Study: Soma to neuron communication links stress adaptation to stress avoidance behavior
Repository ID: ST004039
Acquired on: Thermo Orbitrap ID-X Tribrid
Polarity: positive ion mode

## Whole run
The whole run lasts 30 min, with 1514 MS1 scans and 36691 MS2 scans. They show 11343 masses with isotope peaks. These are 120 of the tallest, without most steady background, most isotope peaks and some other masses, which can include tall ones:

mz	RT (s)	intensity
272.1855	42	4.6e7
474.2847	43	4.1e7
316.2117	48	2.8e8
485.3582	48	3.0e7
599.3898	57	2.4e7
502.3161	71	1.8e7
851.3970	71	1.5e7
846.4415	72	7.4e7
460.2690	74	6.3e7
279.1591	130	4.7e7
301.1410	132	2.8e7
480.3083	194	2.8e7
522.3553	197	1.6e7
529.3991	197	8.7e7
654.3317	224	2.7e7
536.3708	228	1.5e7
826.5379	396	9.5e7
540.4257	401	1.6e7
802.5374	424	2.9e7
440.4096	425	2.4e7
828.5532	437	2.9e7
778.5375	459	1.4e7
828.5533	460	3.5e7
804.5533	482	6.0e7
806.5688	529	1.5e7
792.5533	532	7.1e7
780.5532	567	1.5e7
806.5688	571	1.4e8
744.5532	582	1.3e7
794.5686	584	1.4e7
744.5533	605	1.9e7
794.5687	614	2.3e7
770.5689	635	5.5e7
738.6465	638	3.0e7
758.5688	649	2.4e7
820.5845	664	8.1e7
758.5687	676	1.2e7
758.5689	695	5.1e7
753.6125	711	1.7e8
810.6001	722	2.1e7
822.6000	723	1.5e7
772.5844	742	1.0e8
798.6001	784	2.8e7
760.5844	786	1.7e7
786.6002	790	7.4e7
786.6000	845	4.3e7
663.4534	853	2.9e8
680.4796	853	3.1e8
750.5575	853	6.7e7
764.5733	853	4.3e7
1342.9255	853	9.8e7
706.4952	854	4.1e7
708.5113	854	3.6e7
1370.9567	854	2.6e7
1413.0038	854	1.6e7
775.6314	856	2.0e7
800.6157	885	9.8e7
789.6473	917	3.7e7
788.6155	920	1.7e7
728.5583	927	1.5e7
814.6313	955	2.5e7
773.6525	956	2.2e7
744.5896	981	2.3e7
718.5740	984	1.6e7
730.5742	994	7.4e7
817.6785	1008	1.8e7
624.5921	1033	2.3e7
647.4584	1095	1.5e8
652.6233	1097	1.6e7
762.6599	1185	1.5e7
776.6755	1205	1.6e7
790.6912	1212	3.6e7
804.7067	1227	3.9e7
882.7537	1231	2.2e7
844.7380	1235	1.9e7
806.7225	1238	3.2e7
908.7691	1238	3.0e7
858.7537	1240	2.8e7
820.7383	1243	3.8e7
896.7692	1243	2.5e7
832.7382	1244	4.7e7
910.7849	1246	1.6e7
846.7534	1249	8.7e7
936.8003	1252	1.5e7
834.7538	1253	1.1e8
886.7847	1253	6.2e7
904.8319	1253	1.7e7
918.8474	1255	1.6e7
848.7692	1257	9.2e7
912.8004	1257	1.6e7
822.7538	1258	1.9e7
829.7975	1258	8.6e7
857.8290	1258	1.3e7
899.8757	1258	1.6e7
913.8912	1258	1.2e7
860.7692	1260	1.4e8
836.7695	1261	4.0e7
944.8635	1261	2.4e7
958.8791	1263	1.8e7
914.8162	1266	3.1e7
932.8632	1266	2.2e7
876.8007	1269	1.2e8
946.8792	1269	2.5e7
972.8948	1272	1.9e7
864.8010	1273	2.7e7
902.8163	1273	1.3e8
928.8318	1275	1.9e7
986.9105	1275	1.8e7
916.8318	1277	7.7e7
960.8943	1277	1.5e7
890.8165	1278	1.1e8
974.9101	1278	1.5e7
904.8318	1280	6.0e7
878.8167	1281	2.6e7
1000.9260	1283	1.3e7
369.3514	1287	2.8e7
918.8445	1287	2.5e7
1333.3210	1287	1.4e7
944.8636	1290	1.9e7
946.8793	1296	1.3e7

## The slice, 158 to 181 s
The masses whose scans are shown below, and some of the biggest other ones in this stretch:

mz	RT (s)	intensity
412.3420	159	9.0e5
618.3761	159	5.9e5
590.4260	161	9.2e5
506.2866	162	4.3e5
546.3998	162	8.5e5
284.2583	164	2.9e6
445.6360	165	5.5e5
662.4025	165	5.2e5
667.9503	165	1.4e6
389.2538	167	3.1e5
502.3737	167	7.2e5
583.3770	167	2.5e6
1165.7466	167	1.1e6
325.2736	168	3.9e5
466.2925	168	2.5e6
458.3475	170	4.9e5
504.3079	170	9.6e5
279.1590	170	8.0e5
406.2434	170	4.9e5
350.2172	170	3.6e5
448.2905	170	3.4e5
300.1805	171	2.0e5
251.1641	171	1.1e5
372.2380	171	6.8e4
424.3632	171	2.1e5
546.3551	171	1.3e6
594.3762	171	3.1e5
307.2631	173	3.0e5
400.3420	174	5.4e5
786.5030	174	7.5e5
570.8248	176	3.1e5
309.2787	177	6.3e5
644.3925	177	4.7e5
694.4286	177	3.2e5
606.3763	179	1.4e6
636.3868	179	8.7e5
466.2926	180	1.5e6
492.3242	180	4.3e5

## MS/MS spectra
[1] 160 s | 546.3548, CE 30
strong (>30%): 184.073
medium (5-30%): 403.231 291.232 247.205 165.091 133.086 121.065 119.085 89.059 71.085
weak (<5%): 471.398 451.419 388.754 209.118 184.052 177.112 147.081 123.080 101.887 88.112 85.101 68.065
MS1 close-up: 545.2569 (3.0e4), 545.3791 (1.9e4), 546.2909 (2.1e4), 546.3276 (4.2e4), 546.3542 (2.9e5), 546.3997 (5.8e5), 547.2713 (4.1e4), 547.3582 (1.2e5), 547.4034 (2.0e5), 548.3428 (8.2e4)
Fragment formulas: 291.232 C19H31O2+, 247.205 C17H27O+, 184.073 C5H15NO4P+, 165.091 C10H13O2+, 119.085 C9H11+, 71.085 C5H11+. C28H53NO7P+; most likely C28H52NO7P as [M+H]+. No structure assigned. Confidence 0.70. Class: Glycerophospholipids. The spectrum may be mixed.

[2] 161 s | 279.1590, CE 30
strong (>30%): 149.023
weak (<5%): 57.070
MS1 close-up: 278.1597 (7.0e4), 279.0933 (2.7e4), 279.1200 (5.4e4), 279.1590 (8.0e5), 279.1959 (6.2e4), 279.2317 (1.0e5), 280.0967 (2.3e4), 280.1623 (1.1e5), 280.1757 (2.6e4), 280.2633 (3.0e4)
Tentatively Dibutyl phthalate, CCCCOC(=O)c1ccccc1C(=O)OCCCC or a related isomer (C16H22O4, [M+H]+). Confidence 0.55. Class: Benzene and substituted derivatives.

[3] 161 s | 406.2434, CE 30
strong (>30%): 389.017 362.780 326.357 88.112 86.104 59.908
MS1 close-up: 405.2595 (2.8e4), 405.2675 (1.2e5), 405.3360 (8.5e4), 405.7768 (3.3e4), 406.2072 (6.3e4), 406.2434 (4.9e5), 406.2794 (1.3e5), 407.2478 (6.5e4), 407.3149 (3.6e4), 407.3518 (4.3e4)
Tentative composition C19H36NO8+. A better scan would help confirm this. Much of the strong signal is not assigned to this ion.

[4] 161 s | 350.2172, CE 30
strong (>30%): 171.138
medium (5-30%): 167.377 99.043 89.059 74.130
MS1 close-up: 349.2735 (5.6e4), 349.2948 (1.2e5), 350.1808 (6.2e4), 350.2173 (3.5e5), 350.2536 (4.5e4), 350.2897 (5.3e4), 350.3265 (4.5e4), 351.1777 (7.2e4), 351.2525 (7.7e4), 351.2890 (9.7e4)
Peaks explained: 171.138 C10H19O2+, 99.043 C5H7O2+, 89.059 C4H9O2+. Tentative composition C16H32NO7+. Confidence 0.72.

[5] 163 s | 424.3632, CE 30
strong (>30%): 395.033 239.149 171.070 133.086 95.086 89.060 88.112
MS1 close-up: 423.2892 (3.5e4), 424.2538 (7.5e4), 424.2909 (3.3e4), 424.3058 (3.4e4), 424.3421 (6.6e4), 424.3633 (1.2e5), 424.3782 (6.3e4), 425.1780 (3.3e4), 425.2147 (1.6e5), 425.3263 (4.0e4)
Assigned ions: 239.149 C10H23O6+, 95.086 C7H11+. Ion formula C22H50NO6+; adduct and structure open. Confidence 0.97. Class: Organooxygen compounds.

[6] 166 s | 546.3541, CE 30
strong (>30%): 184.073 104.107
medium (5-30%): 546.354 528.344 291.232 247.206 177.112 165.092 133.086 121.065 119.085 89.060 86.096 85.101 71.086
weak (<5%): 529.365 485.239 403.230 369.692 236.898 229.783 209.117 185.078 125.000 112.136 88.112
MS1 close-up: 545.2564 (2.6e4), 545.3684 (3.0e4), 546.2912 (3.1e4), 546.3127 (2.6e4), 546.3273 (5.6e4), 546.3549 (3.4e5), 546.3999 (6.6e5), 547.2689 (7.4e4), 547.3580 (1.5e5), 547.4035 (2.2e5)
Fragment formulas: 528.344 C28H51NO6P+, 291.232 C19H31O2+, 184.073 C5H15NO4P+, 104.107 C5H14NO+. Tentative: LPC 20:3 (C28H52NO7P, [M+H]+). The chain is known only by its carbons and double bonds. Class: lysophosphatidylcholine.

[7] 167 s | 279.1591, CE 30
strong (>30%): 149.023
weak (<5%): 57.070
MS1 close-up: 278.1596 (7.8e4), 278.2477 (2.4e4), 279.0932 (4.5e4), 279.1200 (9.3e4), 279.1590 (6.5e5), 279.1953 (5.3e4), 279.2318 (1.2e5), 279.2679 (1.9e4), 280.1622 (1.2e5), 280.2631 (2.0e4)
Ion formula C16H23O4+; adduct and structure open. Confidence 1.00. Class: Benzene and substituted derivatives.
Chance of each structure for C16H22O4 [M+H]+: Dibutyl phthalate, CCCCOC(=O)c1ccccc1C(=O)OCCCC (0.26); Diisobutyl phthalate, CC(C)COC(=O)c1ccccc1C(=O)OCC(C)C (0.10); Octyl hydrogen phthalate, CCCCCCCCOC(=O)c1ccccc1C(=O)O (0.08); not listed (0.56)

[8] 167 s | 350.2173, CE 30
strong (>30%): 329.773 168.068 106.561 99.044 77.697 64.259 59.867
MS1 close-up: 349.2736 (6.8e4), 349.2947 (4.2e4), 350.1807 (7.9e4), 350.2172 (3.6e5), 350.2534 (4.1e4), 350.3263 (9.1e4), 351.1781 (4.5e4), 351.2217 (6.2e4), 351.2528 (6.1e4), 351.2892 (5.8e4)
Tentative composition C16H32NO7+. A better scan would help confirm this. Much of the strong signal is not assigned to this ion.

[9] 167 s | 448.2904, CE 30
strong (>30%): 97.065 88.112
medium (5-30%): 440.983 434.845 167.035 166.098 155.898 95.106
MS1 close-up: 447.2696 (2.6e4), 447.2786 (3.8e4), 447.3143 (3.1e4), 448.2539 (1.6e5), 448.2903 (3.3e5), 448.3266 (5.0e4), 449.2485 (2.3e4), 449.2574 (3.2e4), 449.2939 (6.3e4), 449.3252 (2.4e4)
Fragments with one fitting formula: 97.065 C6H9O+, 88.112 C5H14N+. Candidate ion formulas, none certain: C22H42NO8+ 0.56.

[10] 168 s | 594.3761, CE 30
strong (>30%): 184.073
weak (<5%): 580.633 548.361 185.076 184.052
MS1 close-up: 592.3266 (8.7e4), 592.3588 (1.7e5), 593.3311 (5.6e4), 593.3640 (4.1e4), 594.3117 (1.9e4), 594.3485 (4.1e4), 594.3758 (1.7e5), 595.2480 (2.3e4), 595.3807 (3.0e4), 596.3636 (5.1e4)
Probably PC 21:1;O, C29H56NO9P, as [M+H]+. Confidence 0.72.

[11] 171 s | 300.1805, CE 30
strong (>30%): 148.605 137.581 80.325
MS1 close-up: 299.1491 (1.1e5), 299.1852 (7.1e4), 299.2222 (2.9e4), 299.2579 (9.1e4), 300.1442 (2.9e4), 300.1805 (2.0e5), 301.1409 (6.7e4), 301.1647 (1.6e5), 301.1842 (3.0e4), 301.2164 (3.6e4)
Tentative composition C15H26NO5+. A better scan would help confirm this. Much of the strong signal is not assigned to this ion.

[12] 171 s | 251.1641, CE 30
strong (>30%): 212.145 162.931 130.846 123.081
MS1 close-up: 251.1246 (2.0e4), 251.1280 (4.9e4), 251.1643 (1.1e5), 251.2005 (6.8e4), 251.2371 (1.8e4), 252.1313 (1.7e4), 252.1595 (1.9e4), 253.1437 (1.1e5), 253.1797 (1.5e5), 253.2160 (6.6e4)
Tentative composition C15H23O3+. Much of the strong signal is not assigned to this ion. The spectrum may be mixed.

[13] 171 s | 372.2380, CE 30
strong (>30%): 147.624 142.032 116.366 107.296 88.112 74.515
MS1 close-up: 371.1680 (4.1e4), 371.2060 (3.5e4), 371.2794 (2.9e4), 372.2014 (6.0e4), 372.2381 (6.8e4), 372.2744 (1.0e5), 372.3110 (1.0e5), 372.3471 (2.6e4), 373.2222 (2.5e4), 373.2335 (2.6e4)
Tentative composition C19H34NO6+. Another ion of the same compound would help confirm this. Much of the strong signal is not assigned to this ion. The spectrum may be mixed.

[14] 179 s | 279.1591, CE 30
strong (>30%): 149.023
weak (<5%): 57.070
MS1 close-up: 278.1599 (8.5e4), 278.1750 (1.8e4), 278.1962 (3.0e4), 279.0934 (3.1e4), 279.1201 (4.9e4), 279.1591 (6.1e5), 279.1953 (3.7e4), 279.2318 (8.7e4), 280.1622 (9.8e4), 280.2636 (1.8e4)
Tentatively Dibutyl phthalate, CCCCOC(=O)c1ccccc1C(=O)OCCCC or a related isomer (C16H22O4, [M+H]+). Confidence 0.55. Class: Benzene and substituted derivatives.

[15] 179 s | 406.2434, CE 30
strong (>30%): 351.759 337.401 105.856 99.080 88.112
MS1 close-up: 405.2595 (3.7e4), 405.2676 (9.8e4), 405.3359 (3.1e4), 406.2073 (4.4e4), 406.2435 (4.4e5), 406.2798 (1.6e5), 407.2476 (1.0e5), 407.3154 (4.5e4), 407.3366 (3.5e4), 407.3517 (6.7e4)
Ion formula C19H36NO8+; adduct and structure open. A better scan would help confirm this. Much of the strong signal is not assigned to this ion.

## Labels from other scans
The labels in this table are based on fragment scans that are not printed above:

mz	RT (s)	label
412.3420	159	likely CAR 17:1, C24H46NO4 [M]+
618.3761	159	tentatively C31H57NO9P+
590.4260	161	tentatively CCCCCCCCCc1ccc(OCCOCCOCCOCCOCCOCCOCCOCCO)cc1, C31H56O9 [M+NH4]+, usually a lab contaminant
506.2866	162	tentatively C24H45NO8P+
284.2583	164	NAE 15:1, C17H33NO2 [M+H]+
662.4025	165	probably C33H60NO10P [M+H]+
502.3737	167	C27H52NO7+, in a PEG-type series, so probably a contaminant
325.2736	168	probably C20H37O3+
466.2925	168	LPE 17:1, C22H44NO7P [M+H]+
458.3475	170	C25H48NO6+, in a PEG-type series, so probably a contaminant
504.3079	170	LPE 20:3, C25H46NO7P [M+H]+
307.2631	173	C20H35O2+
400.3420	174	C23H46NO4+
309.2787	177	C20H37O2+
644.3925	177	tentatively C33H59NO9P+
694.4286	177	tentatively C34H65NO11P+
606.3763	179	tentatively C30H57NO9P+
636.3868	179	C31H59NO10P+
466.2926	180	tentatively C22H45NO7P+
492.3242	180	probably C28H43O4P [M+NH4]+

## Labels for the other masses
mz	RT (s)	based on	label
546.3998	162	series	probably an ethoxylated polymer, in a series with steps of C2H4O
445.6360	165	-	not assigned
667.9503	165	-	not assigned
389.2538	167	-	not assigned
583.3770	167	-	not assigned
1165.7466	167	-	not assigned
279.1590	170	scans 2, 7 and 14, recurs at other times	tentatively Dibutyl phthalate or an isomer, C16H22O4 [M+H]+, usually a lab contaminant (perhaps background, or a peak's tail)
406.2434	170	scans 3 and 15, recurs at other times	tentatively C19H36NO8+ (the spectrum may be mixed) (perhaps background, or a peak's tail)
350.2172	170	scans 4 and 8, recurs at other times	tentatively C16H32NO7+ (perhaps background, or a peak's tail)
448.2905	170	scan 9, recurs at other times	not assigned (perhaps background, or a peak's tail)
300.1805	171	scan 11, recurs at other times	tentatively C15H26NO5+ (the spectrum may be mixed) (perhaps background, or a peak's tail)
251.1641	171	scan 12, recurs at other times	tentatively C15H23O3+ (the spectrum may be mixed) (perhaps background, or a peak's tail)
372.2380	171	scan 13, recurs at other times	tentatively C19H34NO6+ (the spectrum may be mixed) (perhaps background, or a peak's tail)
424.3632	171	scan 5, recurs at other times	C22H50NO6+ (perhaps background, or a peak's tail)
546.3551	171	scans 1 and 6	tentatively LPC 20:3 or an isomer, C28H52NO7P [M+H]+
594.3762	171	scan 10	likely PC 21:1;O, C29H56NO9P [M+H]+
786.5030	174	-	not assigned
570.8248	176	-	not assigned